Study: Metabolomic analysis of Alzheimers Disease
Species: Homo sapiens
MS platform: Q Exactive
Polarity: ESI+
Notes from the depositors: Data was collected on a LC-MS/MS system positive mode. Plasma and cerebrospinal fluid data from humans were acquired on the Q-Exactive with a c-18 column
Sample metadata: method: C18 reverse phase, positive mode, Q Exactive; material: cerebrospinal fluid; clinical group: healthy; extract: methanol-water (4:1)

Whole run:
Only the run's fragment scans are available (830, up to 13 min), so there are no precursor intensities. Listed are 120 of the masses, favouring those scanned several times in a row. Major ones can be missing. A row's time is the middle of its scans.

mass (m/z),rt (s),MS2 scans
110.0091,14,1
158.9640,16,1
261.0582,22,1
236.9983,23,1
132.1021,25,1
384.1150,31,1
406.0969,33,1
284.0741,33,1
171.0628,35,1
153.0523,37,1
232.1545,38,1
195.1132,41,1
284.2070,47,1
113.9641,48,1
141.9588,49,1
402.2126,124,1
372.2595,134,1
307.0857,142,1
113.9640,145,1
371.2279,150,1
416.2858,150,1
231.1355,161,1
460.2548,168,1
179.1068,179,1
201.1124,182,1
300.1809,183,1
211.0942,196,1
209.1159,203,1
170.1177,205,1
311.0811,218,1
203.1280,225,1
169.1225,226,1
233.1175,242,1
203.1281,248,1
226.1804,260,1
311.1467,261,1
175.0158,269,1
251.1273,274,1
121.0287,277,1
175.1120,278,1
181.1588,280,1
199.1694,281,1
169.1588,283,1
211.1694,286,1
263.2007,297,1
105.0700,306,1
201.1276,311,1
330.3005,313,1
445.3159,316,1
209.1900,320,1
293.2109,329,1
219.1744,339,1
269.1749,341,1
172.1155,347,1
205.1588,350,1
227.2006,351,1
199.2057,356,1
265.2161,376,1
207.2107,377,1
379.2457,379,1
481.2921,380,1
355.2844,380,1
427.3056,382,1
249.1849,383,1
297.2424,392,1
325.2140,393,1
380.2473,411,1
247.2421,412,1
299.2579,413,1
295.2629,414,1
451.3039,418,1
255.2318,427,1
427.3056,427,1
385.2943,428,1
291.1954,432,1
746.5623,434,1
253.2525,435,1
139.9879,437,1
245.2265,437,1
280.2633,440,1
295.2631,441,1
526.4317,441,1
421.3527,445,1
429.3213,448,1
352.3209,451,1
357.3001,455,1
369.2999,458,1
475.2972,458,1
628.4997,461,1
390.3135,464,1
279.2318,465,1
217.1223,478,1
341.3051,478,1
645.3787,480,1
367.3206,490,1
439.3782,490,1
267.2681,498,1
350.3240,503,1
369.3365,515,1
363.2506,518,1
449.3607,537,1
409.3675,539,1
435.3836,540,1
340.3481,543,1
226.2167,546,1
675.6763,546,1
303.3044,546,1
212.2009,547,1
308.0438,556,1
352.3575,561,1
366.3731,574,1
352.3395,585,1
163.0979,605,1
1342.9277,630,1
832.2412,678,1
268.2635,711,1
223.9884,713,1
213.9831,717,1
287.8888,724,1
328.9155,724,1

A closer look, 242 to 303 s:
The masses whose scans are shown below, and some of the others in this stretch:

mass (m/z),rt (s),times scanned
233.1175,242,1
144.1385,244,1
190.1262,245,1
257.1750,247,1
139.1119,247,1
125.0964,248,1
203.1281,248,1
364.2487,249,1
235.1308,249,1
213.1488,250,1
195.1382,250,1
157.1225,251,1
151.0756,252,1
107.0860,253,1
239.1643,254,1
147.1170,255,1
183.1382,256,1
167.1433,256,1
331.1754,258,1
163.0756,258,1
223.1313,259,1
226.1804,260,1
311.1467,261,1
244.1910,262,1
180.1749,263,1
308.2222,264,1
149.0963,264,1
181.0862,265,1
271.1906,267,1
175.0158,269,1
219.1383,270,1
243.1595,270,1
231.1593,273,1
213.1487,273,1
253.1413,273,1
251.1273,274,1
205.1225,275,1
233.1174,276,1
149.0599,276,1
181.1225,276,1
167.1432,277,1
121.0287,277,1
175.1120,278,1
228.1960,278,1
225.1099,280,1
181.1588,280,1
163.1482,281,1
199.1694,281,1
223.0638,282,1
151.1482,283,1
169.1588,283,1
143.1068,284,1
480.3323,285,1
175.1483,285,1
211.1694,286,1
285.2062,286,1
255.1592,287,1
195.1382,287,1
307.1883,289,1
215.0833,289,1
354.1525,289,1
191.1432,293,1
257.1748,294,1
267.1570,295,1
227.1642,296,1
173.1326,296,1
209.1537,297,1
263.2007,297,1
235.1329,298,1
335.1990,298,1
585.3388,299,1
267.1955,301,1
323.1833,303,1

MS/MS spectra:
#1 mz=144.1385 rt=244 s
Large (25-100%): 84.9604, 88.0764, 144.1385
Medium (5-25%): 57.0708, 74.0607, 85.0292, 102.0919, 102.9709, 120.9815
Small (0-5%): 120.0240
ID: Losses from the precursor: C3H6 to 102.0919, C4H8 to 88.0764. Likely formula C8H17NO ([M+H]+, ion C8H18NO+).

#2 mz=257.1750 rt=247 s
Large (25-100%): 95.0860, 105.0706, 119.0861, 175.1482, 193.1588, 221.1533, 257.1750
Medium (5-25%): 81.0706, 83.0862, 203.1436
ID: Losses from the precursor: 3 H2O to 203.1436, CH2O2 + H2O to 193.1588. Likely formula C14H24O4 ([M+H]+, ion C14H25O4+). Estimated probability 0.94.

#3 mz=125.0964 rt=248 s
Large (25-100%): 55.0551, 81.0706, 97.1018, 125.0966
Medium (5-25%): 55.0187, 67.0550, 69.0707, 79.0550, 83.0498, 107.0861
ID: Losses from the precursor: H2O to 107.0861, CO to 97.1018, C3H6 to 83.0498, C2H6O to 79.0550. Likely formula C8H12O ([M+H]+, ion C8H13O+). Estimated probability 0.79.

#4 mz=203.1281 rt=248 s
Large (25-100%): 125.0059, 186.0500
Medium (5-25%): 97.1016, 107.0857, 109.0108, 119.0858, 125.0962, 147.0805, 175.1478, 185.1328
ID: Ion formula probably C10H19O4+. The call may need more than this one scan.

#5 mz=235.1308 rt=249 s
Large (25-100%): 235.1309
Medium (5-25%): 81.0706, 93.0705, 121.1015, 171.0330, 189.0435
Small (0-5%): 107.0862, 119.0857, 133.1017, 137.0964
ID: Composition C12H20NaO3+; not identified further. This ion alone may not settle the call.

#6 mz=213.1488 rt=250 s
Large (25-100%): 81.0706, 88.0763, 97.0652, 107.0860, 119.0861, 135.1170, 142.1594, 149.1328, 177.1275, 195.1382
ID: Losses from the precursor: H2O to 195.1382, 2 H2O to 177.1275, CH2O2 + H2O to 149.1328. Likely formula C12H20O3 ([M+H]+, ion C12H21O3+). Estimated probability 0.84.

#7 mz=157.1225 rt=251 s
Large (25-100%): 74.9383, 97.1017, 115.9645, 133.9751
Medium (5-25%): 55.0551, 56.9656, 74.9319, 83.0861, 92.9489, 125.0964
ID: Losses from the precursor: CH4O to 125.0964, C2H4O2 to 97.1017. Composition C9H17O2+; not identified further. This ion alone may not settle the call. Much of the strong signal is not assigned to this ion.

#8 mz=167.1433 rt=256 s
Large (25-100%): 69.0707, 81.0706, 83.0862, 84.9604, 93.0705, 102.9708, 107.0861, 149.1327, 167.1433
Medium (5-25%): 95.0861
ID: Losses from the precursor: H2O to 149.1327. Composition C11H19O+; not identified further. Estimated probability 1.00.

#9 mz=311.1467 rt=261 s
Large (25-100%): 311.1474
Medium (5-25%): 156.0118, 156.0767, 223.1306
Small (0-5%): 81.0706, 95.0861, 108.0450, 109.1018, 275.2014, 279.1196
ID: Ion formula probably C14H24NaO6+. The call may need more than this one scan. Estimated probability 0.77.

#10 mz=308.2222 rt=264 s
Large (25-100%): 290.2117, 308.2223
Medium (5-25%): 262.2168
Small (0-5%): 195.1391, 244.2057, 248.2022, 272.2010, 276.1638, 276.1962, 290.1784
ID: Losses from the precursor: H2O to 290.2117, CH4O to 276.1962, CH2O2 to 262.2168. Likely formula C18H29NO3 ([M+H]+, ion C18H30NO3+).

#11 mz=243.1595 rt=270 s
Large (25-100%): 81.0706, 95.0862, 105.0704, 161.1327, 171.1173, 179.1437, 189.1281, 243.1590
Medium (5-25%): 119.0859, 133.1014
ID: Losses from the precursor: 3 H2O to 189.1281, CH2O2 + H2O to 179.1437. Tentatively the lipid FA 13:2;O2 (C13H22O4, [M+H]+). Estimated probability 0.51.

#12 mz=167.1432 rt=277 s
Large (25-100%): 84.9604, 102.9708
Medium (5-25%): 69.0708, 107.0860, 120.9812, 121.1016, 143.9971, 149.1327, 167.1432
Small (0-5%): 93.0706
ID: Composition C11H19O+; not identified further. Much of the strong signal is not assigned to this ion.

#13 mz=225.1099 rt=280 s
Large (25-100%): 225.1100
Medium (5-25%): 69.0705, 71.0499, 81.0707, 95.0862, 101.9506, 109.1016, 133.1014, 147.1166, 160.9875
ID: Ion formula probably C10H18NaO4+. Estimated probability 0.71.
Chance of each structure for C10H18O4 [M+Na]+: Sebacic acid, O=C(O)CCCCCCCCC(=O)O 0.34 | not listed 0.66

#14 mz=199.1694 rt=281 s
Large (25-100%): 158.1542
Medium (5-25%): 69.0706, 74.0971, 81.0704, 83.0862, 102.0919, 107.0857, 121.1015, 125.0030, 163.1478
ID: Losses from the precursor: 2 H2O to 163.1478. Likely formula C12H22O2 ([M+H]+, ion C12H23O2+). Much of the strong signal is not assigned to this ion.

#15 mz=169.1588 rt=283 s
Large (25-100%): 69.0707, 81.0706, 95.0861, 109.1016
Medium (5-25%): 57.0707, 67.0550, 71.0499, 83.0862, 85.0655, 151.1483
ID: Likely formula C11H20O ([M+H]+, ion C11H21O+). Estimated probability 0.84.
Chance of each structure for C11H20O [M+H]+: 4,8-Dimethylnona-3,7-dien-2-ol, CC(C)=CCCC(C)=CC(C)O 0.09 | 5,7-dimethylnon-5-en-2-one, CCC(C)C=C(C)CCC(C)=O 0.07 | 6,8-dimethylnon-5-en-2-one, CC(=O)CCC=C(C)CC(C)C 0.06 | 5-methyldec-5-en-2-one, CCCCC=C(C)CCC(C)=O 0.06 | not listed 0.72

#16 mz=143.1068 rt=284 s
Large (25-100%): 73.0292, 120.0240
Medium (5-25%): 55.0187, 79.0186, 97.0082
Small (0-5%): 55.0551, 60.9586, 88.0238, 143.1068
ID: Likely formula C8H14O2 ([M+H]+, ion C8H15O2+). Estimated probability 0.85.

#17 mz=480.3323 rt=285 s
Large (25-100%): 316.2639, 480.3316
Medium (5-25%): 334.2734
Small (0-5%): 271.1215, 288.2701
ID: Candidate ion formulas, none certain: C27H46NO6+, score 0.82. If right, neutral C27H45NO6, [M+H]+. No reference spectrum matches.

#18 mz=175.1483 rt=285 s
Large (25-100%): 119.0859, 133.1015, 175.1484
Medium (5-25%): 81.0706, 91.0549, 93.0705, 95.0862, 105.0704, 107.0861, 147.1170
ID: Composition C13H19+; not identified further. Possibly formed in the source. Estimated probability 1.00.

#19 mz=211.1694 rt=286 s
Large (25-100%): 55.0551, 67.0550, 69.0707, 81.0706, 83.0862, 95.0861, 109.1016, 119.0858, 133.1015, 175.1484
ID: Losses from the precursor: 2 H2O to 175.1484. Probably FA 13:1;O, C13H24O3, as [M+H-H2O]+. Estimated probability 0.74.

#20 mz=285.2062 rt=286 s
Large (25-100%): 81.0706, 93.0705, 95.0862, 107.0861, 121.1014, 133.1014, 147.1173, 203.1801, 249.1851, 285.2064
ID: Composition C16H29O4+; not identified further. Estimated probability 1.00.

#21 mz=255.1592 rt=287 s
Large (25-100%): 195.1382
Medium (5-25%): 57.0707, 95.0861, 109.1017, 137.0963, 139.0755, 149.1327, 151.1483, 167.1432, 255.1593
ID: Composition C14H23O4+; not identified further. Estimated probability 0.99.

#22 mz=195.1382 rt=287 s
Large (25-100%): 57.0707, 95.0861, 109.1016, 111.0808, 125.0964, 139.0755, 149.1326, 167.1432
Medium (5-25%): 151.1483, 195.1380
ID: Composition C12H19O2+; not identified further. Estimated probability 1.00.

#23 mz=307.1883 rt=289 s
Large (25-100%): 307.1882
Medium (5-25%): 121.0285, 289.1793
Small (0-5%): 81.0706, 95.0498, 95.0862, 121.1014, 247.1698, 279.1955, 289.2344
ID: Composition C16H28NaO4+; not identified further. This ion alone may not settle the call. Estimated probability 0.98.

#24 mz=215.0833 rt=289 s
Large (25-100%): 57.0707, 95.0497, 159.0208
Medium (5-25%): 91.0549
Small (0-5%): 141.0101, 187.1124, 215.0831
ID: Losses from the precursor: C4H8 to 159.0208. Likely formula C10H15O3P ([M+H]+, ion C10H16O3P+). Estimated probability 0.83.
Chance of each structure for C10H15O3P [M+H]+: tert-butyl(phenoxy)phosphinic acid, CC(C)(C)P(=O)(O)Oc1ccccc1 0.16 | (2-tert-butylphenyl) dihydrogen phosphite, CC(C)(C)c1ccccc1OP(O)O 0.04 | not listed 0.80

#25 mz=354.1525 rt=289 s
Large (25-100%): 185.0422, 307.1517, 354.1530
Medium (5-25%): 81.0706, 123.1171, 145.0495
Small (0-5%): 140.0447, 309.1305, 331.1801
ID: Ion formula probably C15H25NNaO7+. Estimated probability 0.51.

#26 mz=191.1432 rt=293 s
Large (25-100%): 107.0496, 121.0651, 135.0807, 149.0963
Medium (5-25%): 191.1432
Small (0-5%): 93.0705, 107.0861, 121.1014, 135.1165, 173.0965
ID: Composition C13H19O+; not identified further. Estimated probability 1.00.

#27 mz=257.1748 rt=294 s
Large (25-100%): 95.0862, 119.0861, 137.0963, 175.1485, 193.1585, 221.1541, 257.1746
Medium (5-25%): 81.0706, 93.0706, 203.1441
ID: Losses from the precursor: 2 H2O to 221.1541, 3 H2O to 203.1441, CH2O2 + H2O to 193.1585. Likely formula C14H24O4 ([M+H]+, ion C14H25O4+). Estimated probability 0.95.

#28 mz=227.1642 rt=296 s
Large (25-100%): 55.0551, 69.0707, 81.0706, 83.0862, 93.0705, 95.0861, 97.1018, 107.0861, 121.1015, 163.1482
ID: Losses from the precursor: CH2O2 + H2O to 163.1482. [M+H-H2O]+ of C13H24O4; a weak lead is Brassylic acid, O=C(O)CCCCCCCCCCCC(=O)O or something close to it. Estimated probability 0.65.

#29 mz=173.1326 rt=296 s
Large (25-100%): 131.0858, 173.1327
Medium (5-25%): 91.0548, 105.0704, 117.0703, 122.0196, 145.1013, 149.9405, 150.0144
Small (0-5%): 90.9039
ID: Composition C13H17+; not identified further. Estimated probability 0.99.

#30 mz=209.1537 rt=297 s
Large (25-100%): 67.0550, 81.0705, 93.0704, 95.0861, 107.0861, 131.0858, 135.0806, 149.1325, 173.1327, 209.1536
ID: Elutes with scan 28, and the two masses fit one molecule, C13H24O4, as [M+H-H2O]+ there and [M+H-2H2O]+ here. The ion is then C13H21O2+.

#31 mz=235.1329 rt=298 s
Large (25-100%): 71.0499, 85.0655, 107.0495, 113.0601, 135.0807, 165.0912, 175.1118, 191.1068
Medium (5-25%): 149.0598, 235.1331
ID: Losses from the precursor: C2H4O2 to 175.1118. Likely formula C14H18O3 ([M+H]+, ion C14H19O3+). Estimated probability 0.77.

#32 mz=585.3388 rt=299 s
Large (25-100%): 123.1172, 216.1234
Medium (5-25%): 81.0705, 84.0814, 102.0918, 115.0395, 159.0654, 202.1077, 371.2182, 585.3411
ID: Ion formula probably C29H49N2O10+. Estimated probability 0.58.

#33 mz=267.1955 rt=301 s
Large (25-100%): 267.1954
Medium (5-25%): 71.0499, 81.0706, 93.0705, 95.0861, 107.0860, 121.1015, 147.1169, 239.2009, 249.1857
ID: Composition C16H27O3+; not identified further. Estimated probability 1.00.

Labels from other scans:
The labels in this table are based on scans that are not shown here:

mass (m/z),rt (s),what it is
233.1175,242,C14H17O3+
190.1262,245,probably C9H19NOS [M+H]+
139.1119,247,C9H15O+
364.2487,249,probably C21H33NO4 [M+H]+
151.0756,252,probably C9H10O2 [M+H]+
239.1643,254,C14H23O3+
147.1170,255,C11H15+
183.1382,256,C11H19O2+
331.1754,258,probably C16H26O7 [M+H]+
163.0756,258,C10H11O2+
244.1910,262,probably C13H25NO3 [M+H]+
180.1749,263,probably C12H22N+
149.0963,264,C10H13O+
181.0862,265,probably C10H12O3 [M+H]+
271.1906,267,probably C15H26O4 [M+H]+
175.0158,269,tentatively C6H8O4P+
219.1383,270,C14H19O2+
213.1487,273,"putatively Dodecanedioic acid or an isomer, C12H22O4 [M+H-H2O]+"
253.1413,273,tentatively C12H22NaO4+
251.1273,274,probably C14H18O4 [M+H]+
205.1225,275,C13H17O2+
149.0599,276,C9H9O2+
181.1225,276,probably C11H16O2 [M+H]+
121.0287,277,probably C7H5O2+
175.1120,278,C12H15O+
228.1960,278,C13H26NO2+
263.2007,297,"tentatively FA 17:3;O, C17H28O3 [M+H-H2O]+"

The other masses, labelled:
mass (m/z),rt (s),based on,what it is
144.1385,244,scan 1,probably C8H17NO [M+H]+
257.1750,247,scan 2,probably C14H24O4 [M+H]+
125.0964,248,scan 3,probably C8H12O [M+H]+
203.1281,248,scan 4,tentatively C10H19O4+
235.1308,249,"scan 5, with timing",probably [M+Na]+ of the molecule that gives 213.1488 (C12H20O3)
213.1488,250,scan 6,probably C12H20O3 [M+H]+
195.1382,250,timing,probably [M+H-H2O]+ of the molecule that gives 213.1488 (C12H20O3)
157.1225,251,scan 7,probably C9H17O2+ (the spectrum may be mixed)
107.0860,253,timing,probably [M+H-H2O]+ of the molecule that gives 125.0964 (C8H12O)
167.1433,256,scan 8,C11H19O+
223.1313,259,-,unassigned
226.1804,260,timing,probably [M+H-H2O]+ of the molecule that gives 244.1910 (C13H25NO3)
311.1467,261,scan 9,tentatively C14H24NaO6+
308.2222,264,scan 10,probably C18H29NO3 [M+H]+
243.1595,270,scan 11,"tentatively FA 13:2;O2, C13H22O4 [M+H]+"
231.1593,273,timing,probably [M+H]+ of the molecule that gives 213.1487 (putatively Dodecanedioic acid or an isomer)
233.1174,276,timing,probably [M+H-H2O]+ of the molecule that gives 251.1273 (C14H18O4)
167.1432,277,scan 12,probably C11H19O+ (the spectrum may be mixed)
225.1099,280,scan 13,tentatively C10H18NaO4+
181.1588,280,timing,probably [M+H-H2O]+ of the molecule that gives 199.1694 (C12H22O2)
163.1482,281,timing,probably [M+H-2H2O]+ of the molecule that gives 199.1694 (C12H22O2)
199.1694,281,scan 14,probably C12H22O2 [M+H]+ (the spectrum may be mixed)
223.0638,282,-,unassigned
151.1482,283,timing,probably [M+H-H2O]+ of the molecule that gives 169.1588 (C11H20O)
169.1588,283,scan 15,probably C11H20O [M+H]+
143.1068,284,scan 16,probably C8H14O2 [M+H]+
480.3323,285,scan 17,unassigned
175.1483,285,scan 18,C13H19+
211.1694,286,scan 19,"likely FA 13:1;O, C13H24O3 [M+H-H2O]+"
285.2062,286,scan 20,C16H29O4+
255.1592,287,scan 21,C14H23O4+
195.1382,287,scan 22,C12H19O2+
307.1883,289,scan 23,probably C16H28NaO4+
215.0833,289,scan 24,probably C10H15O3P [M+H]+
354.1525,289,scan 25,tentatively C15H25NNaO7+
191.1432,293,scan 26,C13H19O+
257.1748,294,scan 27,probably C14H24O4 [M+H]+
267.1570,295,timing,"probably [M+Na]+ of the molecule that gives 227.1642 (tentatively Brassylic acid or an isomer), usually a lab contaminant"
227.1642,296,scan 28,"tentatively Brassylic acid or an isomer, C13H24O4 [M+H-H2O]+, usually a lab contaminant"
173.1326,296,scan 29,C13H17+
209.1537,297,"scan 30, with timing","probably [M+H-2H2O]+ of the molecule that gives 227.1642 (tentatively Brassylic acid or an isomer), usually a lab contaminant"
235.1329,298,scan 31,probably C14H18O3 [M+H]+
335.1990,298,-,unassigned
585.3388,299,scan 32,tentatively C29H49N2O10+
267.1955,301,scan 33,C16H27O3+
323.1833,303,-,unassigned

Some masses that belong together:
- At 248 s, 2 masses probably come from one molecule, C8H12O: 125.0964 [M+H]+ and 107.0860 [M+H-H2O]+.
- At 250 s, 3 masses probably come from one molecule, C12H20O3: 213.1488 [M+H]+, 235.1308 [M+Na]+ and 195.1382 [M+H-H2O]+.
- At 262 s, 2 masses probably come from one molecule, C13H25NO3: 244.1910 [M+H]+ and 226.1804 [M+H-H2O]+.
- At 273 s, 2 masses probably come from one molecule, putatively Dodecanedioic acid or an isomer (C12H22O4): 213.1487 [M+H-H2O]+ and 231.1593 [M+H]+.
- At 274 s, 2 masses probably come from one molecule, C14H18O4: 251.1273 [M+H]+ and 233.1174 [M+H-H2O]+.
- At 281 s, 3 masses probably come from one molecule, C12H22O2: 199.1694 [M+H]+, 181.1588 [M+H-H2O]+ and 163.1482 [M+H-2H2O]+.
- At 283 s, 2 masses probably come from one molecule, C11H20O: 169.1588 [M+H]+ and 151.1482 [M+H-H2O]+.
- At 296 s, 3 masses probably come from one molecule, tentatively Brassylic acid or an isomer (C13H24O4), usually a lab contaminant: 227.1642 [M+H-H2O]+, 267.1570 [M+Na]+ and 209.1537 [M+H-2H2O]+.